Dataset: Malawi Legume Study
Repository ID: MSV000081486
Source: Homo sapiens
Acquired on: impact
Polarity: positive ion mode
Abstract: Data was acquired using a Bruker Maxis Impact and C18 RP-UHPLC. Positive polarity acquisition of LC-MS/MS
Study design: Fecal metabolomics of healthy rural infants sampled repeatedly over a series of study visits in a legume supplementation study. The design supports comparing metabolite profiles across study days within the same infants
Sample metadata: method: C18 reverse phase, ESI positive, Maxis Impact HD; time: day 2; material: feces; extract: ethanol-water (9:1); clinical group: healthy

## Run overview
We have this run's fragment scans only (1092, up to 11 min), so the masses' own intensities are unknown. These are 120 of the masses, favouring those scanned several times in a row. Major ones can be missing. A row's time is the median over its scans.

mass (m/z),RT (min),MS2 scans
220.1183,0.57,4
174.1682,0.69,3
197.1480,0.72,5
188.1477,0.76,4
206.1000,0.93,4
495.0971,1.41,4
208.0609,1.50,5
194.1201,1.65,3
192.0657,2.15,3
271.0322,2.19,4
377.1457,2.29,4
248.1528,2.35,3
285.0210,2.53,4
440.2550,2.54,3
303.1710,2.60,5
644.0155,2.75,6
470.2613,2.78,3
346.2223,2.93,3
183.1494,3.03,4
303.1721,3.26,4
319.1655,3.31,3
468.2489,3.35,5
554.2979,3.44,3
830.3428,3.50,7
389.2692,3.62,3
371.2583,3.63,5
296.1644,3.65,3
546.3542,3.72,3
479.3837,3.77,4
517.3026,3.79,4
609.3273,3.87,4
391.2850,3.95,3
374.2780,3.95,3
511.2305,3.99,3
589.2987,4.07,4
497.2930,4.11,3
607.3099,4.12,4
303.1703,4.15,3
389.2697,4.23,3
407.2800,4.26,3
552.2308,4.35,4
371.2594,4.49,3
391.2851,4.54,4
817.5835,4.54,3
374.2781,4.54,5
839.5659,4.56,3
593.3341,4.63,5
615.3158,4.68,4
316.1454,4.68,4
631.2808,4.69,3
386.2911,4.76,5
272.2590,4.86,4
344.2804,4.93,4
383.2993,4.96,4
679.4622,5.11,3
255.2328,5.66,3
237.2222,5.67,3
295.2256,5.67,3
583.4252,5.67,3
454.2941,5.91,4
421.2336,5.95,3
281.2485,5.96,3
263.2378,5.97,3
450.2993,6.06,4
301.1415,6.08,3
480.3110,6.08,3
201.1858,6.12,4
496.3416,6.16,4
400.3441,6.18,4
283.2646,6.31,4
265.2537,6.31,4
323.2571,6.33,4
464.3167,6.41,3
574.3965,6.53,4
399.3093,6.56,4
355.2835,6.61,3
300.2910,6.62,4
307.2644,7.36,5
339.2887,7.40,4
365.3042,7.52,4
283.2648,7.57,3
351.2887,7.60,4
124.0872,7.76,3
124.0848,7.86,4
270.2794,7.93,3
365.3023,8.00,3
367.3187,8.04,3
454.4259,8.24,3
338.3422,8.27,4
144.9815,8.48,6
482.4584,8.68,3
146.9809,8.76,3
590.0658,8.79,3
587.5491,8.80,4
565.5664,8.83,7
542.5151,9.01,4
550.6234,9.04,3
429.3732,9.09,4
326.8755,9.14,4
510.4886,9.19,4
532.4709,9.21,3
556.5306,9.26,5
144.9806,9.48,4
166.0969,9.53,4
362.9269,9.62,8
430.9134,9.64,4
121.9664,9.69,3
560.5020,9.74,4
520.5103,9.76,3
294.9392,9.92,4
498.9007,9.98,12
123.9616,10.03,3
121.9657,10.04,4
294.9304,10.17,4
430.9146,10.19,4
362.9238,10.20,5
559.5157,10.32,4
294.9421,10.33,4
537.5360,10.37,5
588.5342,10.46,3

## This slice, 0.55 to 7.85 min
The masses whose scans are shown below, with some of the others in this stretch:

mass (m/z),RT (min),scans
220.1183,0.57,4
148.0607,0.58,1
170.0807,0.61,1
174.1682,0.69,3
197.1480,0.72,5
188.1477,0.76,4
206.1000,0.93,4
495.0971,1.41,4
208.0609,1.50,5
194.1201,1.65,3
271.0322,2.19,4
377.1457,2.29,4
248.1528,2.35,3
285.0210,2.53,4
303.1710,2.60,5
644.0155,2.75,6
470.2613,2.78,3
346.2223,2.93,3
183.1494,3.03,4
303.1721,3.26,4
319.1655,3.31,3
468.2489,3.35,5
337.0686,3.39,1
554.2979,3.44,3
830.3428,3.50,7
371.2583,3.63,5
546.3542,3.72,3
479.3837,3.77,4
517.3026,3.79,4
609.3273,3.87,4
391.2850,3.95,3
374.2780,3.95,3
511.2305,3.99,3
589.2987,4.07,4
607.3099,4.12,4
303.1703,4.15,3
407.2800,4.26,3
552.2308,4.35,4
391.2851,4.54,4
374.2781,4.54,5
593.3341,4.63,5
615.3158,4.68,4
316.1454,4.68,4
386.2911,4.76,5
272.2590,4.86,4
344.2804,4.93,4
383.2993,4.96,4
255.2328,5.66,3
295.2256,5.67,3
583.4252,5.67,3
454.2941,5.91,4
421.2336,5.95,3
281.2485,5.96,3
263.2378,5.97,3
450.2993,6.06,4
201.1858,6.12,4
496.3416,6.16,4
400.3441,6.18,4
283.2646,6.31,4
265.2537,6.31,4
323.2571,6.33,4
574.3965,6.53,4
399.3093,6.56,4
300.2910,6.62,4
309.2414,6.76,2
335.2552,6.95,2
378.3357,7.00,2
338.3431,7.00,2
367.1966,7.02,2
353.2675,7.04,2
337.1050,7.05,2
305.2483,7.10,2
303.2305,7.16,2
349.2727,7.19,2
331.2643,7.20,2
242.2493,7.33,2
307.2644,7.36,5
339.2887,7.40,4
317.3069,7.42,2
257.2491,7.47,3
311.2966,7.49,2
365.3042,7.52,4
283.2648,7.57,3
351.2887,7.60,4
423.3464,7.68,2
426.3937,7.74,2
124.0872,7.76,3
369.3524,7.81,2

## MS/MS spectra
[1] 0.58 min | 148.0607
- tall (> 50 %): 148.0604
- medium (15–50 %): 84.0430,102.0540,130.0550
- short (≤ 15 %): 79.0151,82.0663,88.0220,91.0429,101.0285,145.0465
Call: Ion formula C5H10NO4+; adduct and structure open.

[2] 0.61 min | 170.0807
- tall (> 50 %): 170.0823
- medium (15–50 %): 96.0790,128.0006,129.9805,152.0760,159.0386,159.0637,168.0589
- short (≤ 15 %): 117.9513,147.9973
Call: Tentative composition C8H12NO3+. This scan alone may not settle the call. Much of the strong signal is not assigned to this ion.

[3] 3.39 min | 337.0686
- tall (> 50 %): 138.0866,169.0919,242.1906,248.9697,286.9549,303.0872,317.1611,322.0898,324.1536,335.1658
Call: Tentative composition C17H14NaO6+.

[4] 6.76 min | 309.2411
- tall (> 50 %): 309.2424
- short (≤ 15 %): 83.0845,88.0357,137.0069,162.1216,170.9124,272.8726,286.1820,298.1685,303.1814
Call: Tentative composition C19H33O3+. This scan alone may not settle the call.

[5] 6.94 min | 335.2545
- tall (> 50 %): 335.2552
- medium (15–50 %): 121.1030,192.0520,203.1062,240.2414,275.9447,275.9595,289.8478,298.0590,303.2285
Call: Tentative composition C19H36NaO3+. Another ion of the same compound would help confirm this.

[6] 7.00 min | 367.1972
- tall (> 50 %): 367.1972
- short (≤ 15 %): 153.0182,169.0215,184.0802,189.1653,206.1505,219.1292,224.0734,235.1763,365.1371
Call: Not annotated.

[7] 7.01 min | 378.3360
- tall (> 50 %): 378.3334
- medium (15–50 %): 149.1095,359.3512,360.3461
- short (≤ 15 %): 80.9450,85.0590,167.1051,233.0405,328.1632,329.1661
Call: Tentative composition C22H45NNaO2+. Another ion of the same compound would help confirm this.

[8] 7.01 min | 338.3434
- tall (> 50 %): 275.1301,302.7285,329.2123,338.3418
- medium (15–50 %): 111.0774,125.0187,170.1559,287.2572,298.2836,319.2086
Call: Tentative composition C22H44NO+. This scan alone may not settle the call.

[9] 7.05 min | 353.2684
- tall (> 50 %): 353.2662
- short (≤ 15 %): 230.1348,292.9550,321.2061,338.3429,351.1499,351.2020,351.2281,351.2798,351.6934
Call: Unknown.

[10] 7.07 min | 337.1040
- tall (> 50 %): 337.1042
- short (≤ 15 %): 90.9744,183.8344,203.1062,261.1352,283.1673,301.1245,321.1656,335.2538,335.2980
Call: Tentative composition C18H18NaO5+. This scan alone may not settle the call.

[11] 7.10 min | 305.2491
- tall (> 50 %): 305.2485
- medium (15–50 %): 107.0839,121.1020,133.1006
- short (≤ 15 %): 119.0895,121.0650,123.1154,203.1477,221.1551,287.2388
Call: Ion formula C20H33O2+; adduct and structure open.

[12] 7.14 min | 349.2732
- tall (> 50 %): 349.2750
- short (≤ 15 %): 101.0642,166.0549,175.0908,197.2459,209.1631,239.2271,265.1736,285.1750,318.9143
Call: Tentative composition C22H37O3+. This scan alone may not settle the call.

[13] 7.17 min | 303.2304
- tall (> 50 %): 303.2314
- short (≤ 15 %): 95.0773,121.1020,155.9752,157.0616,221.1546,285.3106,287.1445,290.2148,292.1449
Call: Tentative composition C18H32NaO2+. This scan alone may not settle the call.

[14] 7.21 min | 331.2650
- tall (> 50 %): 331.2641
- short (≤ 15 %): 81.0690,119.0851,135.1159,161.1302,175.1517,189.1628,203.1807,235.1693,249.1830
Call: Tentative composition C22H35O2+.

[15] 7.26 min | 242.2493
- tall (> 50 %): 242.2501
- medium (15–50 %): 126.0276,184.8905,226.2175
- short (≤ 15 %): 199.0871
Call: Tentative composition C15H32NO+. This scan alone may not settle the call.

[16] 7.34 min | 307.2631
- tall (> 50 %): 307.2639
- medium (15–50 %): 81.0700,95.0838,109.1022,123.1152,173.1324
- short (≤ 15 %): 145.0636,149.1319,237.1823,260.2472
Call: Ion formula C20H35O2+; adduct and structure open.

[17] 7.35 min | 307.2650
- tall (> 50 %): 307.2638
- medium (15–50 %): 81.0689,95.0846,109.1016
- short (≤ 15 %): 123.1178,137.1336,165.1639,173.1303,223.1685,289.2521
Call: Likely formula C20H34O2 ([M+H]+, ion C20H35O2+).

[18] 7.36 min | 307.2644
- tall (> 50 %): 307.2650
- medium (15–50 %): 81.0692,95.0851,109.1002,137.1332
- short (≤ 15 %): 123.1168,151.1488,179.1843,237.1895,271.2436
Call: Ion formula C20H35O2+; adduct and structure open. This scan alone may not settle the call. Confidence 0.98.
Annotated peaks: 307.2650: precursor; 271.2436: C20H31+ (loss of 2 H2O); 151.1488: C11H19+; 137.1332: C10H17+; 123.1168: C9H15+; 95.0851: C7H11+; 81.0692: C6H9+

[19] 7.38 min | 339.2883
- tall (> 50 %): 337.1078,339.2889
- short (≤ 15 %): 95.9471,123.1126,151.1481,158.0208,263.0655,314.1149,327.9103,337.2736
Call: Tentative composition C21H39O3+. This scan alone may not settle the call.

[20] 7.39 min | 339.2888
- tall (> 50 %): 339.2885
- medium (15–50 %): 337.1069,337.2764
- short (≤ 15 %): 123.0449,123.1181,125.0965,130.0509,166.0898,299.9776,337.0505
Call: Tentative composition C21H39O3+. This scan alone may not settle the call.

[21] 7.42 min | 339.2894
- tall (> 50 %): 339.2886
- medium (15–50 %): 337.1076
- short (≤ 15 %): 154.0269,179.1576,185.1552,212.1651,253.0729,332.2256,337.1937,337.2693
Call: Tentative composition C21H39O3+. This scan alone may not settle the call.

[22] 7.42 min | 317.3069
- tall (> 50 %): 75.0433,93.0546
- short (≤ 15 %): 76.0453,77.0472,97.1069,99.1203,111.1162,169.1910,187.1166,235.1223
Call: Tentatively the lipid MG O-16:0 (C19H40O3, [M+H]+). This scan alone may not settle the call. Confidence 0.50.
Annotated peaks: 111.1162: C8H15+; 93.0546: C3H9O3+; 75.0433: C3H7O2+

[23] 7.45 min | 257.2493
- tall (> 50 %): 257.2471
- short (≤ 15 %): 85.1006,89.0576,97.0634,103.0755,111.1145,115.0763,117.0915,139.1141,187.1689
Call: Ion formula C16H33O2+; adduct and structure open. This scan alone may not settle the call.

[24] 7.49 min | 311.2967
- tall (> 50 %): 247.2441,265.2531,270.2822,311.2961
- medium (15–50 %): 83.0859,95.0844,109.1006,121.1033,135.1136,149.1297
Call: Ion formula C20H39O2+; adduct and structure open. This scan alone may not settle the call.

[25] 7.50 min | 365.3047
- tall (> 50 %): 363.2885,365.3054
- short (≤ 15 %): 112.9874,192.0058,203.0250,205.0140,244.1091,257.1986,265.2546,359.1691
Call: Tentative composition C23H41O3+. This scan alone may not settle the call.

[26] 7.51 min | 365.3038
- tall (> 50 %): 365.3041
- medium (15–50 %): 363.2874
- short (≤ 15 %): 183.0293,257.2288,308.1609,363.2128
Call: Tentative composition C23H41O3+. This scan alone may not settle the call.

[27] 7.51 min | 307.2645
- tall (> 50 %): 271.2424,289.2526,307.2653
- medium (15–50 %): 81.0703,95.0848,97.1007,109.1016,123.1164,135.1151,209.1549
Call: Tentatively the lipid FA 20:3 (C20H34O2, [M+H]+). This scan alone may not settle the call. Confidence 0.68.
Annotated peaks: 307.2653: precursor; 289.2526: C20H33O+ (loss of H2O); 271.2424: C20H31+ (loss of 2 H2O); 209.1549: C13H21O2+ (loss of C7H14); 123.1164: C9H15+; 109.1016: C8H13+; 97.1007: C7H13+; 95.0848: C7H11+; 81.0703: C6H9+

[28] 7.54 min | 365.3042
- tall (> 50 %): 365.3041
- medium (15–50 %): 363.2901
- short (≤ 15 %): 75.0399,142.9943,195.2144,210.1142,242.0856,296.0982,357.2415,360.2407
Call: Tentative composition C23H41O3+. This scan alone may not settle the call.

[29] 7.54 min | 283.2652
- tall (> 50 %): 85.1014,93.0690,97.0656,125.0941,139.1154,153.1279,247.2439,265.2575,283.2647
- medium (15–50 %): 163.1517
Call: Mass differences fit 2 H2O to 247.2439. Fragments with one fitting formula: 153.1279 C10H17O+, 97.0656 C6H9O+, 85.1014 C6H13+.

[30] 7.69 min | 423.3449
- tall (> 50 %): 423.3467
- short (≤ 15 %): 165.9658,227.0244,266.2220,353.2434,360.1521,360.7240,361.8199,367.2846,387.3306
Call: Ion formula C24H48NaO4+; adduct and structure open. Another ion of the same compound would help confirm this.

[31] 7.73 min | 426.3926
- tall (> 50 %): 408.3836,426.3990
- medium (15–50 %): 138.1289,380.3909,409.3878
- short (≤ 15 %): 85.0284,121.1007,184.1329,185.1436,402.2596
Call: Candidate ion formulas, none certain: C26H52NO3+ 0.91. Top candidate: [M+H]+ of C26H51NO3. Assuming C26H52NO3+: assigned product ions: 408.3836 C26H50NO2+, 380.3909 C25H50NO+, 184.1329 C10H18NO2+, 138.1289 C9H16N+, 121.1007 C9H13+, 85.0284 C4H5O2+.

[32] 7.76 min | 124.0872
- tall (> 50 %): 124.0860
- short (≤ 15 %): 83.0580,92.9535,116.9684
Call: Tentative composition C6H10N3+. This scan alone may not settle the call.

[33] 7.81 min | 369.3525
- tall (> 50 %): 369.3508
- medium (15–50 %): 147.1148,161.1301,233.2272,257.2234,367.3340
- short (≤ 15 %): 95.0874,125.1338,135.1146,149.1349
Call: Tentative composition C27H45+.

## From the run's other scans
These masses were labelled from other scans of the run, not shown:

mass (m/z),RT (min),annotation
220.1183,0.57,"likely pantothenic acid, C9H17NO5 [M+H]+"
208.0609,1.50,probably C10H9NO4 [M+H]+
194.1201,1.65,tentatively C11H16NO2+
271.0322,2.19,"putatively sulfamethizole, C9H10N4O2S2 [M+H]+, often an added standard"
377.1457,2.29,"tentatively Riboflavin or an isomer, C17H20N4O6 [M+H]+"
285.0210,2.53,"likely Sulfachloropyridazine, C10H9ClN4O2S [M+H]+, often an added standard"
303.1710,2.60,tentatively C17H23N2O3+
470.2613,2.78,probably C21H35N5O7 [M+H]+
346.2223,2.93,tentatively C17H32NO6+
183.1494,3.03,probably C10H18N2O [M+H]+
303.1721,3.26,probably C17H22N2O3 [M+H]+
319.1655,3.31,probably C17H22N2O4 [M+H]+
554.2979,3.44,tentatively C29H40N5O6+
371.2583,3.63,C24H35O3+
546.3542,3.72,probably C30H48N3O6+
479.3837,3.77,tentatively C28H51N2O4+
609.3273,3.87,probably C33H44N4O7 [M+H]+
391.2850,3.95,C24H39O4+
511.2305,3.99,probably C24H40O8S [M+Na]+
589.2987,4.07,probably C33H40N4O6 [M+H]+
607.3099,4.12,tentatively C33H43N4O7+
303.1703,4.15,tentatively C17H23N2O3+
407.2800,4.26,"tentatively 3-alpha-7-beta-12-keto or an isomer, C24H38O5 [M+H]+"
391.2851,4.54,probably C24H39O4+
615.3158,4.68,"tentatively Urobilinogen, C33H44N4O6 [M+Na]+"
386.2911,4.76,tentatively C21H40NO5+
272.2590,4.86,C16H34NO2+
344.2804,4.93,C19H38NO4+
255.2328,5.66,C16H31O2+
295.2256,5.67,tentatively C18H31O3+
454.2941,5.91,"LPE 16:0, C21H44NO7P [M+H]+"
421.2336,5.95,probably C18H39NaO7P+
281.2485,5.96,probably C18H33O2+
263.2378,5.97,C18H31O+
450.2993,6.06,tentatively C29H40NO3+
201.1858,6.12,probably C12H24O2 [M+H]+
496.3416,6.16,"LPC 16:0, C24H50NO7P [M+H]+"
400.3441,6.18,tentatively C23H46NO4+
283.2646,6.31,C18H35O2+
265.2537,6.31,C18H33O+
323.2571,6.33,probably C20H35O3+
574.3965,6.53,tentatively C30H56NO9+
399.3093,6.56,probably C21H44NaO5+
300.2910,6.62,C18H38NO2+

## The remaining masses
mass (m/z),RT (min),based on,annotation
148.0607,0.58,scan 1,probably C5H10NO4+
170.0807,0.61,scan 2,tentatively C8H12NO3+ (the spectrum may be mixed)
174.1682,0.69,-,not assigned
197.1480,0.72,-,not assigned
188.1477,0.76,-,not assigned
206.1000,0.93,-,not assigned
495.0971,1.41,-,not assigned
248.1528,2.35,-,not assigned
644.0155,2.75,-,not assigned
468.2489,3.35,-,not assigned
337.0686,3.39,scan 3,tentatively C17H14NaO6+
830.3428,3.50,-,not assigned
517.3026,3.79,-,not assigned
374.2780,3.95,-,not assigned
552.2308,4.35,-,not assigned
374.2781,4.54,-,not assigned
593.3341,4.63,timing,probably [M+H]+ of the molecule that gives 615.3158 (tentatively Urobilinogen)
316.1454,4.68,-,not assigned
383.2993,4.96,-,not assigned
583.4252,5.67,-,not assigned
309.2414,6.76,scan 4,tentatively C19H33O3+
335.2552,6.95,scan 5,tentatively C19H36NaO3+
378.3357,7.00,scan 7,tentatively C22H45NNaO2+
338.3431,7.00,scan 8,tentatively C22H44NO+
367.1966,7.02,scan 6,not assigned
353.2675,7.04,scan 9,not assigned
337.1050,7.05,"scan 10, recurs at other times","tentatively C18H18NaO5+ (perhaps background, or a peak's tail)"
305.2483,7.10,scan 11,probably C20H33O2+
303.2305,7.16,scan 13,tentatively C18H32NaO2+
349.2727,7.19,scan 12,tentatively C22H37O3+
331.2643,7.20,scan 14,tentatively C22H35O2+
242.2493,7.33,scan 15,tentatively C15H32NO+
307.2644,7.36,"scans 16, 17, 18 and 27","tentatively FA 20:3, C20H34O2 [M+H]+"
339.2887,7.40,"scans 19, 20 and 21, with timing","tentatively C21H39O3+, though it may just be [M+Na]+ of the molecule that gives 317.3069 (tentatively MG O-16:0)"
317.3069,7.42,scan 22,"tentatively MG O-16:0, C19H40O3 [M+H]+"
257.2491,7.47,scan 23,probably C16H33O2+
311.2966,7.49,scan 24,probably C20H39O2+
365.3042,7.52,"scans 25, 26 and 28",tentatively C23H41O3+
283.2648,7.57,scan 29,not assigned
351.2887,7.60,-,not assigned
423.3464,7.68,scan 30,probably C24H48NaO4+
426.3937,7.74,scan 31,not assigned
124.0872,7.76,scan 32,tentatively C6H10N3+
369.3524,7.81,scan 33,tentatively C27H45+

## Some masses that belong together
- At 4.68 min, 2 masses probably come from one molecule, tentatively Urobilinogen (C33H44N4O6): 615.3158 [M+Na]+ and 593.3341 [M+H]+.